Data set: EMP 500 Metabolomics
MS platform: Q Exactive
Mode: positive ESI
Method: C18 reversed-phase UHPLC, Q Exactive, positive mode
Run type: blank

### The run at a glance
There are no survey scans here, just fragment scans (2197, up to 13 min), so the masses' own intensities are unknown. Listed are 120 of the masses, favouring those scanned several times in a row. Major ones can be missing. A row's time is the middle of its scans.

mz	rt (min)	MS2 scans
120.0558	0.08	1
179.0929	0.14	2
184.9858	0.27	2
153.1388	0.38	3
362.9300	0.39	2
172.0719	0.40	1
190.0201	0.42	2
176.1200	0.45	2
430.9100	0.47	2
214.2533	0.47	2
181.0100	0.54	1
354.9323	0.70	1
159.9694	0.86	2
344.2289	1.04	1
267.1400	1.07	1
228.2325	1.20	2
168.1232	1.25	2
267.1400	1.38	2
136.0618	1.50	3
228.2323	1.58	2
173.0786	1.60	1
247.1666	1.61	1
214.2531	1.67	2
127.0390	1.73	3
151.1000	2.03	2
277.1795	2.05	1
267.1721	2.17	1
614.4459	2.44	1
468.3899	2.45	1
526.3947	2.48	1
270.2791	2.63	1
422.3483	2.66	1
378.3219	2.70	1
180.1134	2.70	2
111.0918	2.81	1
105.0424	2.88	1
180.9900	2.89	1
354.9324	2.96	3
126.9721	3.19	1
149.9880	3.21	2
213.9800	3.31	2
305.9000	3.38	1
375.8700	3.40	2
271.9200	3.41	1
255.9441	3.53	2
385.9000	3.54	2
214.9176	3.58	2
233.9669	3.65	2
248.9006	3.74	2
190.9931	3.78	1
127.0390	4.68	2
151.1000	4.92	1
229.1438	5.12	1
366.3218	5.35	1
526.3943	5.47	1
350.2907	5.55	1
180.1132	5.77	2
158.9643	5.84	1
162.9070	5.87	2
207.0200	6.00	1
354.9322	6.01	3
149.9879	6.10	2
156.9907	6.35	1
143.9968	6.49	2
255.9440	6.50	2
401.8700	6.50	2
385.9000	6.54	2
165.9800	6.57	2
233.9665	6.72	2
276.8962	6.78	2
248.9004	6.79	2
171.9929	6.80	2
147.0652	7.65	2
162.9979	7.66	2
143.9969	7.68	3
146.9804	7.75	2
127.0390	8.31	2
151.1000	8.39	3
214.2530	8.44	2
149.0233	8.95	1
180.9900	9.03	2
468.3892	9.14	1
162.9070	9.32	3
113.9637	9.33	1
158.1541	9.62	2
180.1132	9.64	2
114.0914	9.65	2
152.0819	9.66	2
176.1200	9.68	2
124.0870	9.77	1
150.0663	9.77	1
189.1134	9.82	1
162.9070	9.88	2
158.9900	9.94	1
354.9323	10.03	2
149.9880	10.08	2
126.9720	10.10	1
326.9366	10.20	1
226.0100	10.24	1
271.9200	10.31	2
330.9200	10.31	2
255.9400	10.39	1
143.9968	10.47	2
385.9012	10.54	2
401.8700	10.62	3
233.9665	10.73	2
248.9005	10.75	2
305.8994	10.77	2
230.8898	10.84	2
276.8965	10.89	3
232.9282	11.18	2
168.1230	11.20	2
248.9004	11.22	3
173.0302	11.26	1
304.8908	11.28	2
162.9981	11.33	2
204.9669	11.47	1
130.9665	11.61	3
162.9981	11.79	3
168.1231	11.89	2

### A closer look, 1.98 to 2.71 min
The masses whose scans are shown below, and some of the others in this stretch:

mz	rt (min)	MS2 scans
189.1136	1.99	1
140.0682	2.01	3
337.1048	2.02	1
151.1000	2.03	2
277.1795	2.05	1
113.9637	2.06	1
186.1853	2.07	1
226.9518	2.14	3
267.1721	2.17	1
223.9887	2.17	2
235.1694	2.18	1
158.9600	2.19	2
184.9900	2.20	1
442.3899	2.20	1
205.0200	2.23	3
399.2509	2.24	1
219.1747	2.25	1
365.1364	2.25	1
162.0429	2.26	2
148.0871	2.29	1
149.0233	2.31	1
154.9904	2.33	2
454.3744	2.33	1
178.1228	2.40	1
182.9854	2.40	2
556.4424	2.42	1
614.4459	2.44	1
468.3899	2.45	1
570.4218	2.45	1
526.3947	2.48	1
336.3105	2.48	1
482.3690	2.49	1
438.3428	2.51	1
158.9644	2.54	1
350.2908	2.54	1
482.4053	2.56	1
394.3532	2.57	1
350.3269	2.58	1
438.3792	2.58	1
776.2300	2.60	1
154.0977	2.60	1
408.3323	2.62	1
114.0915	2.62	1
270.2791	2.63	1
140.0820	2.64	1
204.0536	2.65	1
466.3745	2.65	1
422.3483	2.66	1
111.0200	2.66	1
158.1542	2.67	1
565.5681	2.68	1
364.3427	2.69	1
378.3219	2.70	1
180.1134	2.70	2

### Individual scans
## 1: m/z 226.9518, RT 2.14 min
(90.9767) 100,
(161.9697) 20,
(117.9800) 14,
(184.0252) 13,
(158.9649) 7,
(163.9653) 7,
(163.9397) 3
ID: Likely salt cluster ion.

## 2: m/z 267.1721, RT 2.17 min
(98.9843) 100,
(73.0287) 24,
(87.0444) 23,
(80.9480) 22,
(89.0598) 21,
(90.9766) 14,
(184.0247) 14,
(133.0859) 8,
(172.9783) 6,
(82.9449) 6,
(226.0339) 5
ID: Tentatively Tributyl phosphate, CCCCOP(=O)(OCCCC)OCCCC or a related isomer (C12H27O4P, [M+H]+).

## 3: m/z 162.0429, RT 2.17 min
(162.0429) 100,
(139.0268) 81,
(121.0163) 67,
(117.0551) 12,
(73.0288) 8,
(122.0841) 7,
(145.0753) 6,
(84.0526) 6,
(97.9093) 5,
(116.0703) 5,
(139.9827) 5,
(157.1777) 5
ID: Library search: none. No confident formula.

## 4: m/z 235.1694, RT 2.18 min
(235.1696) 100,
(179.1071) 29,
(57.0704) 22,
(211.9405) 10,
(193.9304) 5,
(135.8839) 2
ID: C15H23O2+; most likely C15H22O2 as [M+H]+. No structure assigned.
Chance of each structure for C15H22O2 [M+H]+: 3,5-Ditert-butyl-4-hydroxybenzaldehyde, CC(C)(C)c1cc(C=O)cc(C(C)(C)C)c1O (0.37) | 3,5-Di-tert-butylsalicylaldehyde, CC(C)(C)c1cc(C=O)c(O)c(C(C)(C)C)c1 (0.09) | 1-(4-butoxyphenyl)pentan-1-one, CCCCOc1ccc(C(=O)CCCC)cc1 (0.07) | none of these (0.47)
Peaks: 57.0704 C4H9+ (loss of C11H14O2) | 179.1071 C11H15O2+ (loss of C4H8) | 235.1696 C15H23O2+ precursor

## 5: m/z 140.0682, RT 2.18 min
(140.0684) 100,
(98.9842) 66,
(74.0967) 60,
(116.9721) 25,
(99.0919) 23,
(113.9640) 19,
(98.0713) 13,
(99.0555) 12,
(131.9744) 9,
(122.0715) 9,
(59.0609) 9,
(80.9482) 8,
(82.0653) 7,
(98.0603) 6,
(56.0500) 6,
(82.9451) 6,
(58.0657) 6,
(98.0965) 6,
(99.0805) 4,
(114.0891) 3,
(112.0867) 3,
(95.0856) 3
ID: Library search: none. No confident formula. By mass alone: 99.0555 C4H7N2O+, 58.0657 C3H8N+, 56.0500 C3H6N+.

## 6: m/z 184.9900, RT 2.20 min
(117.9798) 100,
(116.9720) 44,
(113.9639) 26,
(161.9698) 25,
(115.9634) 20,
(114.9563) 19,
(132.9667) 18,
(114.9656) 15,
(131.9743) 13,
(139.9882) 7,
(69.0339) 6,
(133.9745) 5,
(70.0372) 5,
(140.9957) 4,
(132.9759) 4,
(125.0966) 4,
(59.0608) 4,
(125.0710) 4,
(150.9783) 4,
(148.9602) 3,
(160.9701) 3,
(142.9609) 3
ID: Likely inorganic or metal-containing ion.

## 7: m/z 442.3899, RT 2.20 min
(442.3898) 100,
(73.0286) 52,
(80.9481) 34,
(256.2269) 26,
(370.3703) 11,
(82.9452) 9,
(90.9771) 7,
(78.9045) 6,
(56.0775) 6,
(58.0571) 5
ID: Ion formula probably C26H52NO4+. This scan alone may not settle the call.
Peaks: 73.0286 C3H5O2+ | 256.2269 C15H30NO2+ (loss of C11H22O2) | 370.3703 C23H48NO2+ (loss of C3H4O2) | 442.3898 C26H52NO4+ precursor

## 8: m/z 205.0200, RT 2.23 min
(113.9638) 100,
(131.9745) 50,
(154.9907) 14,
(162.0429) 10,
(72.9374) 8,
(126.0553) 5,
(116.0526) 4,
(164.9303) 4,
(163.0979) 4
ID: Likely inorganic or metal-containing ion.

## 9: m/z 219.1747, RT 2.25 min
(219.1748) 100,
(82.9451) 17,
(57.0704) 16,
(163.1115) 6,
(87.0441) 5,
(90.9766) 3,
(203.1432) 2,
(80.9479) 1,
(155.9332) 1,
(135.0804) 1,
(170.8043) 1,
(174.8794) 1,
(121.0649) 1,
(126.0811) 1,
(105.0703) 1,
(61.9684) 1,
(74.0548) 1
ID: Ion formula probably C15H23O+.

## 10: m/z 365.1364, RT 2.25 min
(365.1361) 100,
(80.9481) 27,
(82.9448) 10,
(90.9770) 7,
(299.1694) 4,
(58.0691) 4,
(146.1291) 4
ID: Ion formula C20H22NaO5+; adduct and structure open. This ion alone may not settle the call.

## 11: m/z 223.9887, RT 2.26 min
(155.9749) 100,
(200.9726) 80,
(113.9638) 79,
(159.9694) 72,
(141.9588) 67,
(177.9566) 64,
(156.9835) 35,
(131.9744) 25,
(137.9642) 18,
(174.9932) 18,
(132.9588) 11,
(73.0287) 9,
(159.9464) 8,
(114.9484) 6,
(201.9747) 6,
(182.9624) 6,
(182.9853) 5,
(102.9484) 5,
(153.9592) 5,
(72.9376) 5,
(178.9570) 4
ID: Likely inorganic or metal-containing ion.

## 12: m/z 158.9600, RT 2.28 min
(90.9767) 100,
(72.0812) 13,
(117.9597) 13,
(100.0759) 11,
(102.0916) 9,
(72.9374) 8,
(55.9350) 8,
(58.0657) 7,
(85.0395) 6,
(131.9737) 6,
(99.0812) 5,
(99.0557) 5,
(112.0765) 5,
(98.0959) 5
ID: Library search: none. No confident formula.

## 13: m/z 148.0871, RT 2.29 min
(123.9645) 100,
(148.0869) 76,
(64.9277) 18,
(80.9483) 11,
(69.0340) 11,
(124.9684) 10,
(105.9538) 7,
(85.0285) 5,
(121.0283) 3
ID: Ion formula probably C8H10N3+. The call may need more than this one scan. Much of the strong signal is not assigned to this ion.

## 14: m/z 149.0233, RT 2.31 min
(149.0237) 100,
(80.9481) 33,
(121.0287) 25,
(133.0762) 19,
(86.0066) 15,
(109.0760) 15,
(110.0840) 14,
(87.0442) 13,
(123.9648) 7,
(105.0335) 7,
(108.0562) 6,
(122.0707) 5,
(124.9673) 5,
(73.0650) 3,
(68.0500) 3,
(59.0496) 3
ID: Ion formula C8H5O3+; adduct and structure open. This scan alone may not settle the call.

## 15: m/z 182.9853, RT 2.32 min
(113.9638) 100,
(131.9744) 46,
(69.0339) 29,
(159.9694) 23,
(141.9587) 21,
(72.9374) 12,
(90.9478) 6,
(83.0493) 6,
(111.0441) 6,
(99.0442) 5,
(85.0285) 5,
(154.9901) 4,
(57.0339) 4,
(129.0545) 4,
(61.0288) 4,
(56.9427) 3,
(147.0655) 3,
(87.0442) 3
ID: Likely inorganic or metal-containing ion.

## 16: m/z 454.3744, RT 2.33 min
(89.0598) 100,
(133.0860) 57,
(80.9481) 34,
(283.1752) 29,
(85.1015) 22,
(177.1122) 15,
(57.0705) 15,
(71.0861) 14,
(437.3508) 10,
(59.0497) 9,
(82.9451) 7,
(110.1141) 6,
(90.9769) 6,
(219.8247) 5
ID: Tentatively CCCCCCCCCCCOCCOCCOCCOCCOCCOCCO or a related isomer (C23H48O7, [M+NH4]+). Class: Organooxygen compounds.
Chance of each structure for C23H48O7 [M+NH4]+: CCCCCCCCCCCOCCOCCOCCOCCOCCOCCO (0.39) | none of these (0.61)
Peaks: 57.0705 C4H9+ | 59.0497 C3H7O+ | 71.0861 C5H11+ | 85.1015 C6H13+ | 89.0598 C4H9O2+ | 133.0860 C6H13O3+ | 177.1122 C8H17O4+ | 283.1752 C12H27O7+ (loss of C11H25N)

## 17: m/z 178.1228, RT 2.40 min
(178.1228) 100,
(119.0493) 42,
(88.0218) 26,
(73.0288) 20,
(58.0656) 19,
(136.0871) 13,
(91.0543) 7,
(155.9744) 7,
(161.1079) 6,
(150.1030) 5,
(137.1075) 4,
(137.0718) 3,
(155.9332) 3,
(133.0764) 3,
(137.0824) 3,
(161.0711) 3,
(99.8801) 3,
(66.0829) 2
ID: Ion formula C11H16NO+; adduct and structure open.

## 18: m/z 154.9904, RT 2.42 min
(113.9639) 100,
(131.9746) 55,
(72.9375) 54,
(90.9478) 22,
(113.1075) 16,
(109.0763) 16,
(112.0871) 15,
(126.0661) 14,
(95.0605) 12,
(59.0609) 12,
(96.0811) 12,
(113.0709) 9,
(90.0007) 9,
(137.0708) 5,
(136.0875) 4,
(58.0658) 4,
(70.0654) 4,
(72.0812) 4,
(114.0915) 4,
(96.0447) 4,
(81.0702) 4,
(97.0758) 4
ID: Likely iron adduct ion: FeC4H7N2O+.

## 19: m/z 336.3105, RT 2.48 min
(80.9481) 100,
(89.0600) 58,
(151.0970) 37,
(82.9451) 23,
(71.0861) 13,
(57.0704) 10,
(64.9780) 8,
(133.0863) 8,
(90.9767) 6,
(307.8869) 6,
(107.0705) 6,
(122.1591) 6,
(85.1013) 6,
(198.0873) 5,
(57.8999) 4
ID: Ion formula C18H42NO4+; adduct and structure open. Much of the strong signal is not assigned to this ion.

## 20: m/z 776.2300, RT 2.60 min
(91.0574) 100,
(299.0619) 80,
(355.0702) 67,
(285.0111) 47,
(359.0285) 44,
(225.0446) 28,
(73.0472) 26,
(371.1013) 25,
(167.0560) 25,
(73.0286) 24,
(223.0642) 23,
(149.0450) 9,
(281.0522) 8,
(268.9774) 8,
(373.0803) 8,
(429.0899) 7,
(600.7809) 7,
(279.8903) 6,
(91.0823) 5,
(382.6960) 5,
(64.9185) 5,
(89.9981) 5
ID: Likely siloxane background ion.

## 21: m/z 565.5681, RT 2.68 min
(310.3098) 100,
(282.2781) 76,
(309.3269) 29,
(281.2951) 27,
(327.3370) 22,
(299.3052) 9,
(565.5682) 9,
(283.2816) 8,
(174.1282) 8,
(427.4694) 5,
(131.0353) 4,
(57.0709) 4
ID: Tentatively N-[2-(hexadecanoylamino)ethyl]octadecanamide, CCCCCCCCCCCCCCCCCC(=O)NCCNC(=O)CCCCCCCCCCCCCCC or a related isomer (C36H72N2O2, [M+H]+). Class: Fatty Acyls.
Chance of each structure for C36H72N2O2 [M+H]+: N-[2-(hexadecanoylamino)ethyl]octadecanamide, CCCCCCCCCCCCCCCCCC(=O)NCCNC(=O)CCCCCCCCCCCCCCC (0.43) | none of these (0.57)
Peaks: 174.1282 C12H16N+ | 281.2951 C18H37N2+ | 282.2781 C18H36NO+ | 299.3052 C18H39N2O+ | 309.3269 C20H41N2+ | 310.3098 C20H40NO+ | 327.3370 C20H43N2O+ | 565.5682 C36H73N2O2+ precursor

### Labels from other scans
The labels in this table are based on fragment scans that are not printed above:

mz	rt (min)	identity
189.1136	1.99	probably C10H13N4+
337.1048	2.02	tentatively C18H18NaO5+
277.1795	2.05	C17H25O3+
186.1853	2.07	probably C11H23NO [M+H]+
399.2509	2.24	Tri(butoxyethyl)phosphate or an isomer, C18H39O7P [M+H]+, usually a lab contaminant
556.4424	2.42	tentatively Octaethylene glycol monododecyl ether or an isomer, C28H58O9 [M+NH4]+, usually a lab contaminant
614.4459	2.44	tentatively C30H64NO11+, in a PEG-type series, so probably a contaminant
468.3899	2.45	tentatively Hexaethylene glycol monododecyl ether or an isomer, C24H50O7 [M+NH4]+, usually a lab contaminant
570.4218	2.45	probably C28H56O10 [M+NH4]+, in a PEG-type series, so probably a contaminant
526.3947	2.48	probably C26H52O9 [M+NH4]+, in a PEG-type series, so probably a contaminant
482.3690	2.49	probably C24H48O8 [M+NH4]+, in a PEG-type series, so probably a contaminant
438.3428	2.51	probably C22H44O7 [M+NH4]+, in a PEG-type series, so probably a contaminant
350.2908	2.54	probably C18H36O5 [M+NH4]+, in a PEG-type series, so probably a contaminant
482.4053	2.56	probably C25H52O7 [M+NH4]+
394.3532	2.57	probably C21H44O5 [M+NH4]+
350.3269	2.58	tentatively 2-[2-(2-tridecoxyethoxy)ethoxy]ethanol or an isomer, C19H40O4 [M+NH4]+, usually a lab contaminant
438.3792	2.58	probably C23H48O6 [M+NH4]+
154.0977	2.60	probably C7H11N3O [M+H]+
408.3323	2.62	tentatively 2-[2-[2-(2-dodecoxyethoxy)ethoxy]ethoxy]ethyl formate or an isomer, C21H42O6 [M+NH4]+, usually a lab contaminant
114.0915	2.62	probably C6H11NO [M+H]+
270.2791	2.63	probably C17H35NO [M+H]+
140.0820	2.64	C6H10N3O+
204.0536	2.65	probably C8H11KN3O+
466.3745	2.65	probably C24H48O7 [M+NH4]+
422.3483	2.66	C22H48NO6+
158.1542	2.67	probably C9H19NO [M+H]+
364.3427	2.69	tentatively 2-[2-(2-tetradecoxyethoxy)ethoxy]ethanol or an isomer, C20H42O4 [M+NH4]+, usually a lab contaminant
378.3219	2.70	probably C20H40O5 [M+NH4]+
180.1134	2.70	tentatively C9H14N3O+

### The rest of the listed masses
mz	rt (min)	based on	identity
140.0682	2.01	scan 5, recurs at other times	unknown (perhaps background, or a peak's tail)
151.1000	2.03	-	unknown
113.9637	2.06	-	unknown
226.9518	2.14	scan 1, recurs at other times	probably a salt cluster ion (perhaps background, or a peak's tail)
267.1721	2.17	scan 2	tentatively Tributyl phosphate or an isomer, C12H27O4P [M+H]+, usually a lab contaminant
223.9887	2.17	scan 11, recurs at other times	probably an inorganic or metal-containing ion (perhaps background, or a peak's tail)
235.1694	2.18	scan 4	probably C15H22O2 [M+H]+
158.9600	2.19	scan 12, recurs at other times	unknown (perhaps background, or a peak's tail)
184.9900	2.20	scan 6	probably an inorganic or metal-containing ion
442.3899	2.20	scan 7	tentatively C26H52NO4+
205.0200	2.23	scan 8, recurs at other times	probably an inorganic or metal-containing ion (perhaps background, or a peak's tail)
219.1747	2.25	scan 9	tentatively C15H23O+
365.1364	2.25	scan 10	probably C20H22NaO5+
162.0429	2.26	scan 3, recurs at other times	unknown (perhaps background, or a peak's tail)
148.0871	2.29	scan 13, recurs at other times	tentatively C8H10N3+ (the spectrum may be mixed) (perhaps background, or a peak's tail)
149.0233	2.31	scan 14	probably C8H5O3+
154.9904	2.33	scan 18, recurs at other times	probably an iron adduct ion (perhaps background, or a peak's tail)
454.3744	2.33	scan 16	tentatively CCCCCCCCCCCOCCOCCOCCOCCOCCOCCO or an isomer, C23H48O7 [M+NH4]+, usually a lab contaminant
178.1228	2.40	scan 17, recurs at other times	probably C11H16NO+ (perhaps background, or a peak's tail)
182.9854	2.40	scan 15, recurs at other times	probably an inorganic or metal-containing ion (perhaps background, or a peak's tail)
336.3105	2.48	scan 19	probably C18H42NO4+ (the spectrum may be mixed)
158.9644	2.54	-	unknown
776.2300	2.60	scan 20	probably a siloxane background ion
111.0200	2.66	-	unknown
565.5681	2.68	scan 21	tentatively N-[2-(hexadecanoylamino)ethyl]octadecanamide or an isomer, C36H72N2O2 [M+H]+, usually a lab contaminant